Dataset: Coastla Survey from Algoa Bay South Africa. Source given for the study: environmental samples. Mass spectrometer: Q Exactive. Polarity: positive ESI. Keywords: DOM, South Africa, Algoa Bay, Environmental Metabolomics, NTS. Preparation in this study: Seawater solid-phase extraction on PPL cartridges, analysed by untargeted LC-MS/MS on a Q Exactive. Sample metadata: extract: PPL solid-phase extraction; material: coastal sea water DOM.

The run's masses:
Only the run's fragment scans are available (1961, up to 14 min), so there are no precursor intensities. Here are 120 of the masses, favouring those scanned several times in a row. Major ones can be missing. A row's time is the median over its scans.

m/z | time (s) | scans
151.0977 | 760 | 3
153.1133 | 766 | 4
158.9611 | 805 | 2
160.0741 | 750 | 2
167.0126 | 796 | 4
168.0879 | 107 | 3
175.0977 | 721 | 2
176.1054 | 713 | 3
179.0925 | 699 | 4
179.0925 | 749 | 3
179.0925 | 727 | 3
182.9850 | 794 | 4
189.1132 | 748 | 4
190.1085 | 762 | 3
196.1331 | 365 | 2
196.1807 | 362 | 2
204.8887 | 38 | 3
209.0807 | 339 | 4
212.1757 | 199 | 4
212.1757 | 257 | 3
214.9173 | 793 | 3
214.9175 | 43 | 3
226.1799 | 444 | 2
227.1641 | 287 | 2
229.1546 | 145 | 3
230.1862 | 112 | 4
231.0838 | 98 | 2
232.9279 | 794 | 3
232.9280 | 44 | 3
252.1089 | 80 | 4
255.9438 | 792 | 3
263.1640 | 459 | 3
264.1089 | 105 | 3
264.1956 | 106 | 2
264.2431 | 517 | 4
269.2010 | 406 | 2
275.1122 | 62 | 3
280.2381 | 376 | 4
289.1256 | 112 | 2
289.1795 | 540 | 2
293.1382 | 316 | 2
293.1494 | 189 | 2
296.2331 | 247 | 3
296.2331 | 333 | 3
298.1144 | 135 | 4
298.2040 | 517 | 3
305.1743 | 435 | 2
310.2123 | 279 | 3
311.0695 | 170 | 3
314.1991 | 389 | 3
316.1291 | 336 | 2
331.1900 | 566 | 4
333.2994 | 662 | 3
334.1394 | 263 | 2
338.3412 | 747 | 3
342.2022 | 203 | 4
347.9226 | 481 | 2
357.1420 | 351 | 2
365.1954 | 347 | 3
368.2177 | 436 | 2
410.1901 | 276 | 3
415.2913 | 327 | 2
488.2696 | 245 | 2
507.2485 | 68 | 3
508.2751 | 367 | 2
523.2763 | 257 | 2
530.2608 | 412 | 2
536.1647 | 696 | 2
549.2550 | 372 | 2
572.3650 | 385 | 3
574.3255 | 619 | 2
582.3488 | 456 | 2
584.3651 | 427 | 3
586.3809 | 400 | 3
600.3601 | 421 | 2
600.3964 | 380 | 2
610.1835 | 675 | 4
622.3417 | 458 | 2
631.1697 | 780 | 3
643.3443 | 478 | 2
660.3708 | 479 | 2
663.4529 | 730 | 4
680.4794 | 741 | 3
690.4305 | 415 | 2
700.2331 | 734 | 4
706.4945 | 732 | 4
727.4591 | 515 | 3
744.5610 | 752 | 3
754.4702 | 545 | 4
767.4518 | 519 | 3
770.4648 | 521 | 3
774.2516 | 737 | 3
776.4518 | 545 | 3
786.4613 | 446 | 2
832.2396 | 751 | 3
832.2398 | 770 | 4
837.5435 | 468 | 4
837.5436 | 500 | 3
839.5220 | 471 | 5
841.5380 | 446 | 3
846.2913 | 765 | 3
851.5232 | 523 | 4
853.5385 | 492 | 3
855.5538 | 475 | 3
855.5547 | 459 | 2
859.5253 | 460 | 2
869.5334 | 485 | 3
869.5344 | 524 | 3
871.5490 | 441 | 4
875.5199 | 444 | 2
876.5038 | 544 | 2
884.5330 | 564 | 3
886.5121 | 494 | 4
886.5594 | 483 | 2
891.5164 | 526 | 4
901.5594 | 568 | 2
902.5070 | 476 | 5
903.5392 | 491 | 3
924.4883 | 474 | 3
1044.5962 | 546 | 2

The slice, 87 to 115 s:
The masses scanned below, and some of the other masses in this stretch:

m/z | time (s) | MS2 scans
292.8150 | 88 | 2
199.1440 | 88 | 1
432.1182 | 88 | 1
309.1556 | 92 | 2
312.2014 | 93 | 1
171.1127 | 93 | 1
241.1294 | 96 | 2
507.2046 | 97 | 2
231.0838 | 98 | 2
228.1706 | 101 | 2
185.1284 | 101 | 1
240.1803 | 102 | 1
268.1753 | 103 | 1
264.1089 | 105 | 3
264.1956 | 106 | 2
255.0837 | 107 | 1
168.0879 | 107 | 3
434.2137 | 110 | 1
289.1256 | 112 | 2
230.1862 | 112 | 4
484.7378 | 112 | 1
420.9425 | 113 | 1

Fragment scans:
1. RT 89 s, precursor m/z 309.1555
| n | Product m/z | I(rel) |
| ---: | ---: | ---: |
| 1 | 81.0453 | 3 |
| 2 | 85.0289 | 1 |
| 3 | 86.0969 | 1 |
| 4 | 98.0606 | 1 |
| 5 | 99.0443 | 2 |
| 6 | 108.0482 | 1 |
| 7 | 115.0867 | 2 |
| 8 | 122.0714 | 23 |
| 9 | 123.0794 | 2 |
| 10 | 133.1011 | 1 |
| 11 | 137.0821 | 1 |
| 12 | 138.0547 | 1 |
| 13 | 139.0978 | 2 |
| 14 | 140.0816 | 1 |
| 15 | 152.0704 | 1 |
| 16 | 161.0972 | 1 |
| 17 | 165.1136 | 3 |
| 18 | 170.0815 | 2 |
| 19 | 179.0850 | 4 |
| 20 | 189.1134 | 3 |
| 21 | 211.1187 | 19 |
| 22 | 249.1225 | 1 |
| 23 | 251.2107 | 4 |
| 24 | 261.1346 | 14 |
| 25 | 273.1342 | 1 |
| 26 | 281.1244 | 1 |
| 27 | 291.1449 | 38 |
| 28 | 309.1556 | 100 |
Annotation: Best ion formula, uncertain: C14H21N4O4+.
Fragment ions: 81.0453 C4H5N2+; 99.0443 C5H7O2+; 115.0867 C5H11N2O+ loss of C9H10N2O3; 122.0714 C6H8N3+ loss of C8H13NO4; 139.0978 C6H11N4+ loss of C8H10O4; 165.1136 C8H13N4+ loss of C6H8O4; 170.0815 C8H12NO3+ loss of C6H9N3O; 211.1187 C9H15N4O2+ loss of C5H6O2; 261.1346 C13H17N4O2+ loss of CH4O2; 291.1449 C14H19N4O3+ loss of H2O; 309.1556 C14H21N4O4+ precursor

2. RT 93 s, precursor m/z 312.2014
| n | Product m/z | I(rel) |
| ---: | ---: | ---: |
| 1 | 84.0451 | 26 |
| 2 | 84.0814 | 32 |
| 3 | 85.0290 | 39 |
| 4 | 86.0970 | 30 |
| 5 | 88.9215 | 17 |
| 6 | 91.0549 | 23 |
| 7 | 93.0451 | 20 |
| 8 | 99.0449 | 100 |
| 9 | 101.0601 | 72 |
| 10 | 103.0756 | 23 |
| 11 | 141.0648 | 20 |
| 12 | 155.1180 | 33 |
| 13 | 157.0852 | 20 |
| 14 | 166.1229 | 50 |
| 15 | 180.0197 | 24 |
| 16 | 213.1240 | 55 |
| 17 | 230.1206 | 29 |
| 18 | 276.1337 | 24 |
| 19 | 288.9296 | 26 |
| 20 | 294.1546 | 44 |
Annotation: Low-mass fragments fit 166.1229 C10H16NO+, 155.1180 C8H15N2O+, 103.0756 C5H11O2+, 101.0601 C5H9O2+, 99.0449 C5H7O2+, 93.0451 C5H5N2+, 91.0549 C7H7+, 86.0970 C5H12N+, 85.0290 C4H5O2+, 84.0814 C5H10N+, 84.0451 C4H6NO+. Often a marker: 91.0549 (benzyl or tropylium), 86.0970 (leucine or isoleucine immonium), 84.0814 (lysine or pipecolate immonium); isomers are possible.

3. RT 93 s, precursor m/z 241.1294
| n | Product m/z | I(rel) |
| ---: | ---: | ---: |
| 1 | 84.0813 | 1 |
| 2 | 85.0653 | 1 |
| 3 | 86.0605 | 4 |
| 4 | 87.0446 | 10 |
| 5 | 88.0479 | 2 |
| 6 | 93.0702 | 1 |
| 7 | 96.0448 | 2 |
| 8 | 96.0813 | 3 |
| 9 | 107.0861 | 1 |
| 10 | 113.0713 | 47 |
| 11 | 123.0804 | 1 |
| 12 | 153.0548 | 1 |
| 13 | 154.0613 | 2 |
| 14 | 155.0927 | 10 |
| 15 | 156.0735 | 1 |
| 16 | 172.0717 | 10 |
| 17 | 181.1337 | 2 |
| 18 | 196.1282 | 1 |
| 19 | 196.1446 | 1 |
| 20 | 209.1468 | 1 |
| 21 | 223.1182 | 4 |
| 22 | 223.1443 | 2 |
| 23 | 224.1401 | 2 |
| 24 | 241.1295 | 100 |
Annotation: Likely formula C10H16N4O3 ([M+H]+, ion C10H17N4O3+).
Fragment ions: 86.0605 C4H8NO+ loss of C6H9N3O2; 87.0446 C4H7O2+ loss of C6H10N4O; 96.0813 C6H10N+ loss of C4H7N3O3; 113.0713 C5H9N2O+ loss of C5H8N2O2; 154.0613 C6H8N3O2+ loss of C4H9NO; 155.0927 C6H11N4O+ loss of C4H6O2; 172.0717 C6H10N3O3+ loss of C4H7N; 241.1295 C10H17N4O3+ precursor

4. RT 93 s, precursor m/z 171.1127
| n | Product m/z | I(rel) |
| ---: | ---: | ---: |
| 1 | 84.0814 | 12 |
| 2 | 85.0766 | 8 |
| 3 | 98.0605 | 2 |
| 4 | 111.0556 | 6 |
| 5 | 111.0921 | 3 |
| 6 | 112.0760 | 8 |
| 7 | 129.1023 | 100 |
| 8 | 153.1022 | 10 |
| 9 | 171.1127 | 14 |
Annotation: Ion formula C8H15N2O2+; adduct and structure open. Class: Carboxylic acids and derivatives.
Fragment ions: 84.0814 C5H10N+ loss of C3H5NO2; 85.0766 C4H9N2+ loss of C4H6O2; 111.0556 C5H7N2O+ loss of C3H8O; 112.0760 C6H10NO+ loss of C2H5NO; 129.1023 C6H13N2O+ loss of C2H2O; 153.1022 C8H13N2O+ loss of H2O; 171.1127 C8H15N2O2+ precursor

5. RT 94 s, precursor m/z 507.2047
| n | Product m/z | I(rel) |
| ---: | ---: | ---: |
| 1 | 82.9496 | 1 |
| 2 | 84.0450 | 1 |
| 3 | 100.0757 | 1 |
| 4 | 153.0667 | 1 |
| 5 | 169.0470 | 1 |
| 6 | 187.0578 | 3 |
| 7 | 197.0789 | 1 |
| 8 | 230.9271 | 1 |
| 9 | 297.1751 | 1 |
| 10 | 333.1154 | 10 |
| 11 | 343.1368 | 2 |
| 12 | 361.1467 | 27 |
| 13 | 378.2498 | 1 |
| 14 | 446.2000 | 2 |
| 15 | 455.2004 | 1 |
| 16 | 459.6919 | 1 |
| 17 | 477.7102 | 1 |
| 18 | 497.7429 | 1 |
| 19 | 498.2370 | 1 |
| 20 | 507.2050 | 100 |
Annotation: Likely formula C20H36O13 ([M+Na]+, ion C20H36NaO13+). Class: Organooxygen compounds.
Fragment ions: 187.0578 C6H12NaO5+; 197.0789 C8H14NaO4+; 333.1154 C12H22NaO9+ loss of C8H14O4; 343.1368 C14H24NaO8+ loss of C6H12O5; 361.1467 C14H26NaO9+ loss of C6H10O4; 507.2050 C20H36NaO13+ precursor

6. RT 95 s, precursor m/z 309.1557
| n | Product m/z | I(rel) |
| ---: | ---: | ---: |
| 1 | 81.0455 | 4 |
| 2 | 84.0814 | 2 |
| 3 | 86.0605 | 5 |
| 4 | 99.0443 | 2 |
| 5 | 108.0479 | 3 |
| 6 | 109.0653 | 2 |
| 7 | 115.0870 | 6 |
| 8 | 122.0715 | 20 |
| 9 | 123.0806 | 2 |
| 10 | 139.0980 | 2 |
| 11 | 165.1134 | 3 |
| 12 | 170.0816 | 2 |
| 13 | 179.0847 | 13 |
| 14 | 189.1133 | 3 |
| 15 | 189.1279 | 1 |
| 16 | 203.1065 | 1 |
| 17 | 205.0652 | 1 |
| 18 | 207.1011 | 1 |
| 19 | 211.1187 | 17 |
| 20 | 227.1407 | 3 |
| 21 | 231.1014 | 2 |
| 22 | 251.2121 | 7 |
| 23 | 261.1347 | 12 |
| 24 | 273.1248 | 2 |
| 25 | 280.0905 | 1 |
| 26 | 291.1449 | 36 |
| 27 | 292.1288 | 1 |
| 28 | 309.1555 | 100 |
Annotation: Best ion formula, uncertain: C14H21N4O4+.
Fragment ions: 81.0455 C4H5N2+; 84.0814 C5H10N+; 86.0605 C4H8NO+; 99.0443 C5H7O2+; 109.0653 C7H9O+; 115.0870 C5H11N2O+ loss of C9H10N2O3; 122.0715 C6H8N3+ loss of C8H13NO4; 123.0806 C8H11O+ loss of C6H10N4O3; 139.0980 C6H11N4+ loss of C8H10O4; 170.0816 C8H12NO3+ loss of C6H9N3O; 211.1187 C9H15N4O2+ loss of C5H6O2; 261.1347 C13H17N4O2+ loss of CH4O2; 291.1449 C14H19N4O3+ loss of H2O; 309.1555 C14H21N4O4+ precursor

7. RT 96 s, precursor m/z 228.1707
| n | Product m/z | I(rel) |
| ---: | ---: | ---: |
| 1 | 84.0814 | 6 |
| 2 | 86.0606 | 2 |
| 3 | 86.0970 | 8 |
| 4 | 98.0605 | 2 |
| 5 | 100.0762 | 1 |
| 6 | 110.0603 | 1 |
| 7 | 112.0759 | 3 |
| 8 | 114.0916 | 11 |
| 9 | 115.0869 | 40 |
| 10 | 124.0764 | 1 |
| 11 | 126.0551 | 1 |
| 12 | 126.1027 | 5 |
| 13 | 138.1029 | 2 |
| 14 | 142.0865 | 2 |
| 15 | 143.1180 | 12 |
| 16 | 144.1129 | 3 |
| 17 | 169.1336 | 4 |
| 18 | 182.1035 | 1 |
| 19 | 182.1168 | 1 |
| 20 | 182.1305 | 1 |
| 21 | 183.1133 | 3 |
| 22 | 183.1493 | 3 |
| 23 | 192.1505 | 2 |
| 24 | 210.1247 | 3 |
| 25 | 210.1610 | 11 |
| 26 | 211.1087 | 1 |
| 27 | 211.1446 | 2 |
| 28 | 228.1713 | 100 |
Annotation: Likely formula C11H21N3O2 ([M+H]+, ion C11H22N3O2+). Class: Carboxylic acids and derivatives.
Fragment ions: 84.0814 C5H10N+ loss of C6H12N2O2; 86.0606 C4H8NO+ loss of C7H14N2O; 86.0970 C5H12N+ loss of C6H10N2O2; 112.0759 C6H10NO+ loss of C5H12N2O; 114.0916 C6H12NO+ loss of C5H10N2O; 115.0869 C5H11N2O+ loss of C6H11NO; 126.1027 C6H12N3+ loss of C5H10O2; 138.1029 C7H12N3+ loss of C4H10O2; 143.1180 C7H15N2O+ loss of C4H7NO; 144.1129 C6H14N3O+ loss of C5H8O; 169.1336 C9H17N2O+ loss of C2H5NO; 183.1133 C9H15N2O2+ loss of C2H7N; 183.1493 C10H19N2O+ loss of CH3NO; 192.1505 C11H18N3+ loss of 2 H2O; 210.1610 C11H20N3O+ loss of H2O; 211.1446 C11H19N2O2+ loss of NH3; 228.1713 C11H22N3O2+ precursor

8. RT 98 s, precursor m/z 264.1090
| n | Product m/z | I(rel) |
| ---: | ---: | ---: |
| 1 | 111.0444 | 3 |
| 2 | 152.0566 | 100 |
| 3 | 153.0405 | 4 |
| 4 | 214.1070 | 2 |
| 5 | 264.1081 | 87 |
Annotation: Tentative: Filociclovir (C11H13N5O3, [M+H]+), Nc1nc(=O)c2ncn(C=C3CC3(CO)CO)c2[nH]1, or a close isomer.
Fragment ions: 152.0566 C5H6N5O+ loss of C6H8O2; 153.0405 C5H5N4O2+ loss of C6H9NO; 264.1081 C11H14N5O3+ precursor

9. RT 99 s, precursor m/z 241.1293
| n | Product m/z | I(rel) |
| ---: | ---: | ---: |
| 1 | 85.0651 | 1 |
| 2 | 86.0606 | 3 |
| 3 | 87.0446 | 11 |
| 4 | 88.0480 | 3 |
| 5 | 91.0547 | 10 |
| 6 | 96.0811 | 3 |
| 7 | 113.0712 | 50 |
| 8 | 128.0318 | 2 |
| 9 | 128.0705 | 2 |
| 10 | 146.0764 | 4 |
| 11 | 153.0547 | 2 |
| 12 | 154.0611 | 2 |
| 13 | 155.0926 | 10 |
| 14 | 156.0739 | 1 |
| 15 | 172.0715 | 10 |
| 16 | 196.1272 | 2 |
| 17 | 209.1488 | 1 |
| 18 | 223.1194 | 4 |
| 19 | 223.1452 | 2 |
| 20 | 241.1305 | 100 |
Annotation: Likely formula C10H16N4O3 ([M+H]+, ion C10H17N4O3+).
Fragment ions: 86.0606 C4H8NO+ loss of C6H9N3O2; 87.0446 C4H7O2+ loss of C6H10N4O; 91.0547 C7H7+ loss of C3H10N4O3; 96.0811 C6H10N+ loss of C4H7N3O3; 113.0712 C5H9N2O+ loss of C5H8N2O2; 154.0611 C6H8N3O2+ loss of C4H9NO; 155.0926 C6H11N4O+ loss of C4H6O2; 172.0715 C6H10N3O3+ loss of C4H7N; 223.1194 C10H15N4O2+ loss of H2O; 241.1305 C10H17N4O3+ precursor

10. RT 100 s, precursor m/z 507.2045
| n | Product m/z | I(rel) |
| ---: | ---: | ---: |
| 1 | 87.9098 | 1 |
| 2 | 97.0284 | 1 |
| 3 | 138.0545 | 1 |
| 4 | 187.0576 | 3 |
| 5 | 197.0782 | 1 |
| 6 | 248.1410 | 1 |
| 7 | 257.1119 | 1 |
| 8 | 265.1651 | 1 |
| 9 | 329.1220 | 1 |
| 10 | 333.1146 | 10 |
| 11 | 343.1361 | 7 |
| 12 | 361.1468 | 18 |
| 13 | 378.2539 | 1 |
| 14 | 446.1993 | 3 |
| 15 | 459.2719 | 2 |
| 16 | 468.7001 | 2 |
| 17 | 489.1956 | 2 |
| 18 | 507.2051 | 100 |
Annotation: Likely formula C20H36O13 ([M+Na]+, ion C20H36NaO13+). Class: Organooxygen compounds.
Fragment ions: 97.0284 C5H5O2+; 187.0576 C6H12NaO5+; 197.0782 C8H14NaO4+; 265.1651 C12H25O6+; 329.1220 C13H22NaO8+ loss of C7H14O5; 343.1361 C14H24NaO8+ loss of C6H12O5; 361.1468 C14H26NaO9+ loss of C6H10O4; 489.1956 C20H34NaO12+ loss of H2O; 507.2051 C20H36NaO13+ precursor

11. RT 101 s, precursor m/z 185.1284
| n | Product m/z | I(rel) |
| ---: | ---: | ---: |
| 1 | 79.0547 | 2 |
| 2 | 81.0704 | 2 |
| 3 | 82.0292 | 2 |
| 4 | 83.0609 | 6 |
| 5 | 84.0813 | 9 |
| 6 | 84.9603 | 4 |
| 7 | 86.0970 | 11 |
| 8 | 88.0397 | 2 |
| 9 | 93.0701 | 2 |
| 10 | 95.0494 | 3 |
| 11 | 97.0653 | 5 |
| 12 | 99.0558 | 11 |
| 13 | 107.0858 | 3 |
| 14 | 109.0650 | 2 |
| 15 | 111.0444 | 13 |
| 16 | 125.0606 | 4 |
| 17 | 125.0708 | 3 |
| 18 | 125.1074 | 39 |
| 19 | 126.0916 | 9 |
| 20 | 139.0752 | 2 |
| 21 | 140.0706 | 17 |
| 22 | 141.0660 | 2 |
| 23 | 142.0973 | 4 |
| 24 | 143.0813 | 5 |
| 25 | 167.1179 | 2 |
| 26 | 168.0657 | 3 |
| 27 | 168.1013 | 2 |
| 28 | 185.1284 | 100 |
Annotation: Ion formula C9H17N2O2+; adduct and structure open.
Fragment ions: 79.0547 C6H7+ loss of C3H10N2O2; 81.0704 C6H9+ loss of C3H8N2O2; 82.0292 C4H4NO+ loss of C5H13NO; 83.0609 C4H7N2+ loss of C5H10O2; 84.0813 C5H10N+ loss of C4H7NO2; 86.0970 C5H12N+ loss of C4H5NO2; 88.0397 C3H6NO2+ loss of C6H11N; 93.0701 C7H9+ loss of C2H8N2O2; 95.0494 C6H7O+ loss of C3H10N2O; 97.0653 C6H9O+ loss of C3H8N2O; 99.0558 C4H7N2O+ loss of C5H10O; 107.0858 C8H11+ loss of CH6N2O2; 109.0650 C7H9O+ loss of C2H8N2O; 111.0444 C6H7O2+ loss of C3H10N2; 125.0606 C7H9O2+ loss of C2H8N2; 125.0708 C6H9N2O+ loss of C3H8O; 125.1074 C7H13N2+ loss of C2H4O2; 126.0916 C7H12NO+ loss of C2H5NO; 139.0752 C8H11O2+ loss of CH6N2; 140.0706 C7H10NO2+ loss of C2H7N; 141.0660 C6H9N2O2+ loss of C3H8; 143.0813 C6H11N2O2+ loss of C3H6; 167.1179 C9H15N2O+ loss of H2O; 168.1013 C9H14NO2+ loss of NH3; 185.1284 C9H17N2O2+ precursor

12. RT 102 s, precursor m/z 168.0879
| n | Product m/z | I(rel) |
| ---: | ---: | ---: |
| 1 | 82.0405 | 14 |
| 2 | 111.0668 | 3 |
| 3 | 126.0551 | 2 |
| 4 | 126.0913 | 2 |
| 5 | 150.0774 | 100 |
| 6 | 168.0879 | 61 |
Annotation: Likely formula C6H9N5O ([M+H]+, ion C6H10N5O+).
Fragment ions: 82.0405 C3H4N3+ loss of C3H6N2O; 150.0774 C6H8N5+ loss of H2O; 168.0879 C6H10N5O+ precursor

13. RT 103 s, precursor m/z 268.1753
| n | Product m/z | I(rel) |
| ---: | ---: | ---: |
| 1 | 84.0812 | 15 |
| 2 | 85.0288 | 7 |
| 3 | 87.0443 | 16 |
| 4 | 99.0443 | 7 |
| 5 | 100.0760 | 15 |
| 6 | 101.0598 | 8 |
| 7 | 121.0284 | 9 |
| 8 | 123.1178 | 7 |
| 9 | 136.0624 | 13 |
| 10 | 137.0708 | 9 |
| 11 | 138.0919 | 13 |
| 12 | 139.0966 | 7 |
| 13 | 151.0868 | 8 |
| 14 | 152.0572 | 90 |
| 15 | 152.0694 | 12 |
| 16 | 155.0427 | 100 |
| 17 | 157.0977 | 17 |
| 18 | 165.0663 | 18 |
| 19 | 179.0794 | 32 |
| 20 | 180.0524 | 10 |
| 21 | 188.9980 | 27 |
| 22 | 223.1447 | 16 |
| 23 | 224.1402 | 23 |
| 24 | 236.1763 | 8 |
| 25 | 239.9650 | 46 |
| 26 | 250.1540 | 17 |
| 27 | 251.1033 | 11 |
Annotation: Best ion formula, uncertain: C11H26NO6+. The call may need more than this one scan.

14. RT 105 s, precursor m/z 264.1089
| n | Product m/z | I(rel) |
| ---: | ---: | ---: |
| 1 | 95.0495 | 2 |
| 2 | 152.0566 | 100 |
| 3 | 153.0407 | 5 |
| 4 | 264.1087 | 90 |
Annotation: Likely formula C11H13N5O3 ([M+H]+, ion C11H14N5O3+).
Fragment ions: 152.0566 C5H6N5O+ loss of C6H8O2; 153.0407 C5H5N4O2+ loss of C6H9NO; 264.1087 C11H14N5O3+ precursor

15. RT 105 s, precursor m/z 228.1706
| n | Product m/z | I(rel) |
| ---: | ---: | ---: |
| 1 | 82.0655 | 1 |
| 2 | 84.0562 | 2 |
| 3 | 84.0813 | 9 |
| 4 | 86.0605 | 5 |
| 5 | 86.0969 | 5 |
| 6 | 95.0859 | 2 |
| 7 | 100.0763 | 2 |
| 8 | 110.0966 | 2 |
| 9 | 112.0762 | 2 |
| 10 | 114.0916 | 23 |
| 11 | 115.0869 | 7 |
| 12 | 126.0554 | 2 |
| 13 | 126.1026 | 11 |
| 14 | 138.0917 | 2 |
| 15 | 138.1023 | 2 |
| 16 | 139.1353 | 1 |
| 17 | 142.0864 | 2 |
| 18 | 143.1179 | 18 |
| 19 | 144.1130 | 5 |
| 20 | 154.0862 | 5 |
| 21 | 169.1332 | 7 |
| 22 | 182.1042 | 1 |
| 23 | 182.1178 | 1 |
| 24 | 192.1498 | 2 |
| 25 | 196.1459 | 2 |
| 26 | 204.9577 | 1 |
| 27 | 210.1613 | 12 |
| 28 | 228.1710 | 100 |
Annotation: Likely formula C11H21N3O2 ([M+H]+, ion C11H22N3O2+). Class: Carboxylic acids and derivatives.
Fragment ions: 82.0655 C5H8N+ loss of C6H14N2O2; 84.0562 C3H6N3+ loss of C8H16O2; 84.0813 C5H10N+ loss of C6H12N2O2; 86.0605 C4H8NO+ loss of C7H14N2O; 86.0969 C5H12N+ loss of C6H10N2O2; 95.0859 C7H11+ loss of C4H11N3O2; 100.0763 C5H10NO+ loss of C6H12N2O; 110.0966 C7H12N+ loss of C4H10N2O2; 112.0762 C6H10NO+ loss of C5H12N2O; 114.0916 C6H12NO+ loss of C5H10N2O; 115.0869 C5H11N2O+ loss of C6H11NO; 126.0554 C6H8NO2+ loss of C5H14N2; 126.1026 C6H12N3+ loss of C5H10O2; 138.0917 C8H12NO+ loss of C3H10N2O; 138.1023 C7H12N3+ loss of C4H10O2; 142.0864 C7H12NO2+ loss of C4H10N2; 143.1179 C7H15N2O+ loss of C4H7NO; 144.1130 C6H14N3O+ loss of C5H8O; 154.0862 C8H12NO2+ loss of C3H10N2; 169.1332 C9H17N2O+ loss of C2H5NO; 182.1178 C10H16NO2+ loss of CH6N2; 192.1498 C11H18N3+ loss of 2 H2O; 210.1613 C11H20N3O+ loss of H2O; 228.1710 C11H22N3O2+ precursor

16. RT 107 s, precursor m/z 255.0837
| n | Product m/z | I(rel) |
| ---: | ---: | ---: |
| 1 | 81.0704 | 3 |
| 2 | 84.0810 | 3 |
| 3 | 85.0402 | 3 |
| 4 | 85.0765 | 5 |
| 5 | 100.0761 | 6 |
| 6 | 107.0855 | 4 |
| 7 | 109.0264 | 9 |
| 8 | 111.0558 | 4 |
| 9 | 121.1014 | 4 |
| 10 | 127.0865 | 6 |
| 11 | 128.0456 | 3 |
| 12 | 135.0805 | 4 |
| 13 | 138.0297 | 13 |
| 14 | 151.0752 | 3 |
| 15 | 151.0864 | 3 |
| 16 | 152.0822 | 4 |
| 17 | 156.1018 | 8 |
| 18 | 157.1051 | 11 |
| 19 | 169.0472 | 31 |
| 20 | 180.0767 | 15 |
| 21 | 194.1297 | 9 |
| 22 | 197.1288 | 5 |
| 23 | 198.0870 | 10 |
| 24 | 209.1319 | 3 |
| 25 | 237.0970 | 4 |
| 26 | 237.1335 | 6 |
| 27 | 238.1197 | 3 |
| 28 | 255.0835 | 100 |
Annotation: Best ion formula, uncertain: C10H16NaO6+.
Fragment ions: 81.0704 C6H9+ loss of C4H7NaO6; 107.0855 C8H11+ loss of C2H5NaO6; 109.0264 C4H6NaO2+ loss of C6H10O4; 135.0805 C9H11O+; 151.0752 C9H11O2+; 169.0472 C6H10NaO4+ loss of C4H6O2; 255.0835 C10H16NaO6+ precursor

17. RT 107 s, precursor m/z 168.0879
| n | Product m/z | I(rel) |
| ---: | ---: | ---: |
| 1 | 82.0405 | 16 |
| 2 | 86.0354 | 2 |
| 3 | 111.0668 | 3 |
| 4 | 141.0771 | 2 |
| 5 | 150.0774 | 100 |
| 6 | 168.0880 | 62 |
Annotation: Likely formula C6H9N5O ([M+H]+, ion C6H10N5O+).
Fragment ions: 82.0405 C3H4N3+ loss of C3H6N2O; 150.0774 C6H8N5+ loss of H2O; 168.0880 C6H10N5O+ precursor

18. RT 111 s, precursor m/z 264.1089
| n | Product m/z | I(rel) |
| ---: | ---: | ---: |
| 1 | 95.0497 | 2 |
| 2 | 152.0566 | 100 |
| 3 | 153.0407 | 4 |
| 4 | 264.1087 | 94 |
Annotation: Likely formula C11H13N5O3 ([M+H]+, ion C11H14N5O3+).
Fragment ions: 152.0566 C5H6N5O+ loss of C6H8O2; 153.0407 C5H5N4O2+ loss of C6H9NO; 264.1087 C11H14N5O3+ precursor

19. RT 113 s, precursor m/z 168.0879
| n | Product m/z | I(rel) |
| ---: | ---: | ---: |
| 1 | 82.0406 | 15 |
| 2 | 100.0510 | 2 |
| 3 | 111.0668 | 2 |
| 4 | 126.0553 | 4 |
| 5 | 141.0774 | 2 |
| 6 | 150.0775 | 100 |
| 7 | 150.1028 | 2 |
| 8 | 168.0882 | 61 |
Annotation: Likely formula C6H9N5O ([M+H]+, ion C6H10N5O+).
Fragment ions: 82.0406 C3H4N3+ loss of C3H6N2O; 150.0775 C6H8N5+ loss of H2O; 168.0882 C6H10N5O+ precursor

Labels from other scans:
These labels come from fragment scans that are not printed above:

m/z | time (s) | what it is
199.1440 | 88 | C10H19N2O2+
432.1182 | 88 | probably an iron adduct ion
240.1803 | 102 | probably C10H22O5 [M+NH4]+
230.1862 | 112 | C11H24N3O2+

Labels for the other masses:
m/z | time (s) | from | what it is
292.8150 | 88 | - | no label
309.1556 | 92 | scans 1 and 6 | tentatively C14H21N4O4+
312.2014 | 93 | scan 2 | no label
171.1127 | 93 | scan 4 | C8H15N2O2+
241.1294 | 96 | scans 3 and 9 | probably C10H16N4O3 [M+H]+
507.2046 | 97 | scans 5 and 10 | probably C20H36O13 [M+Na]+
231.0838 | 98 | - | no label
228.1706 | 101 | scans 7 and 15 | probably C11H21N3O2 [M+H]+
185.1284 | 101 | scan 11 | C9H17N2O2+
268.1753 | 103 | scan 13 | tentatively C11H26NO6+
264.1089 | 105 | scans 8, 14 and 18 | tentatively Filociclovir or an isomer, C11H13N5O3 [M+H]+
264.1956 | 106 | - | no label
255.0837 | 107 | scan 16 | tentatively C10H16NaO6+
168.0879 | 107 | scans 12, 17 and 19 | probably C6H9N5O [M+H]+
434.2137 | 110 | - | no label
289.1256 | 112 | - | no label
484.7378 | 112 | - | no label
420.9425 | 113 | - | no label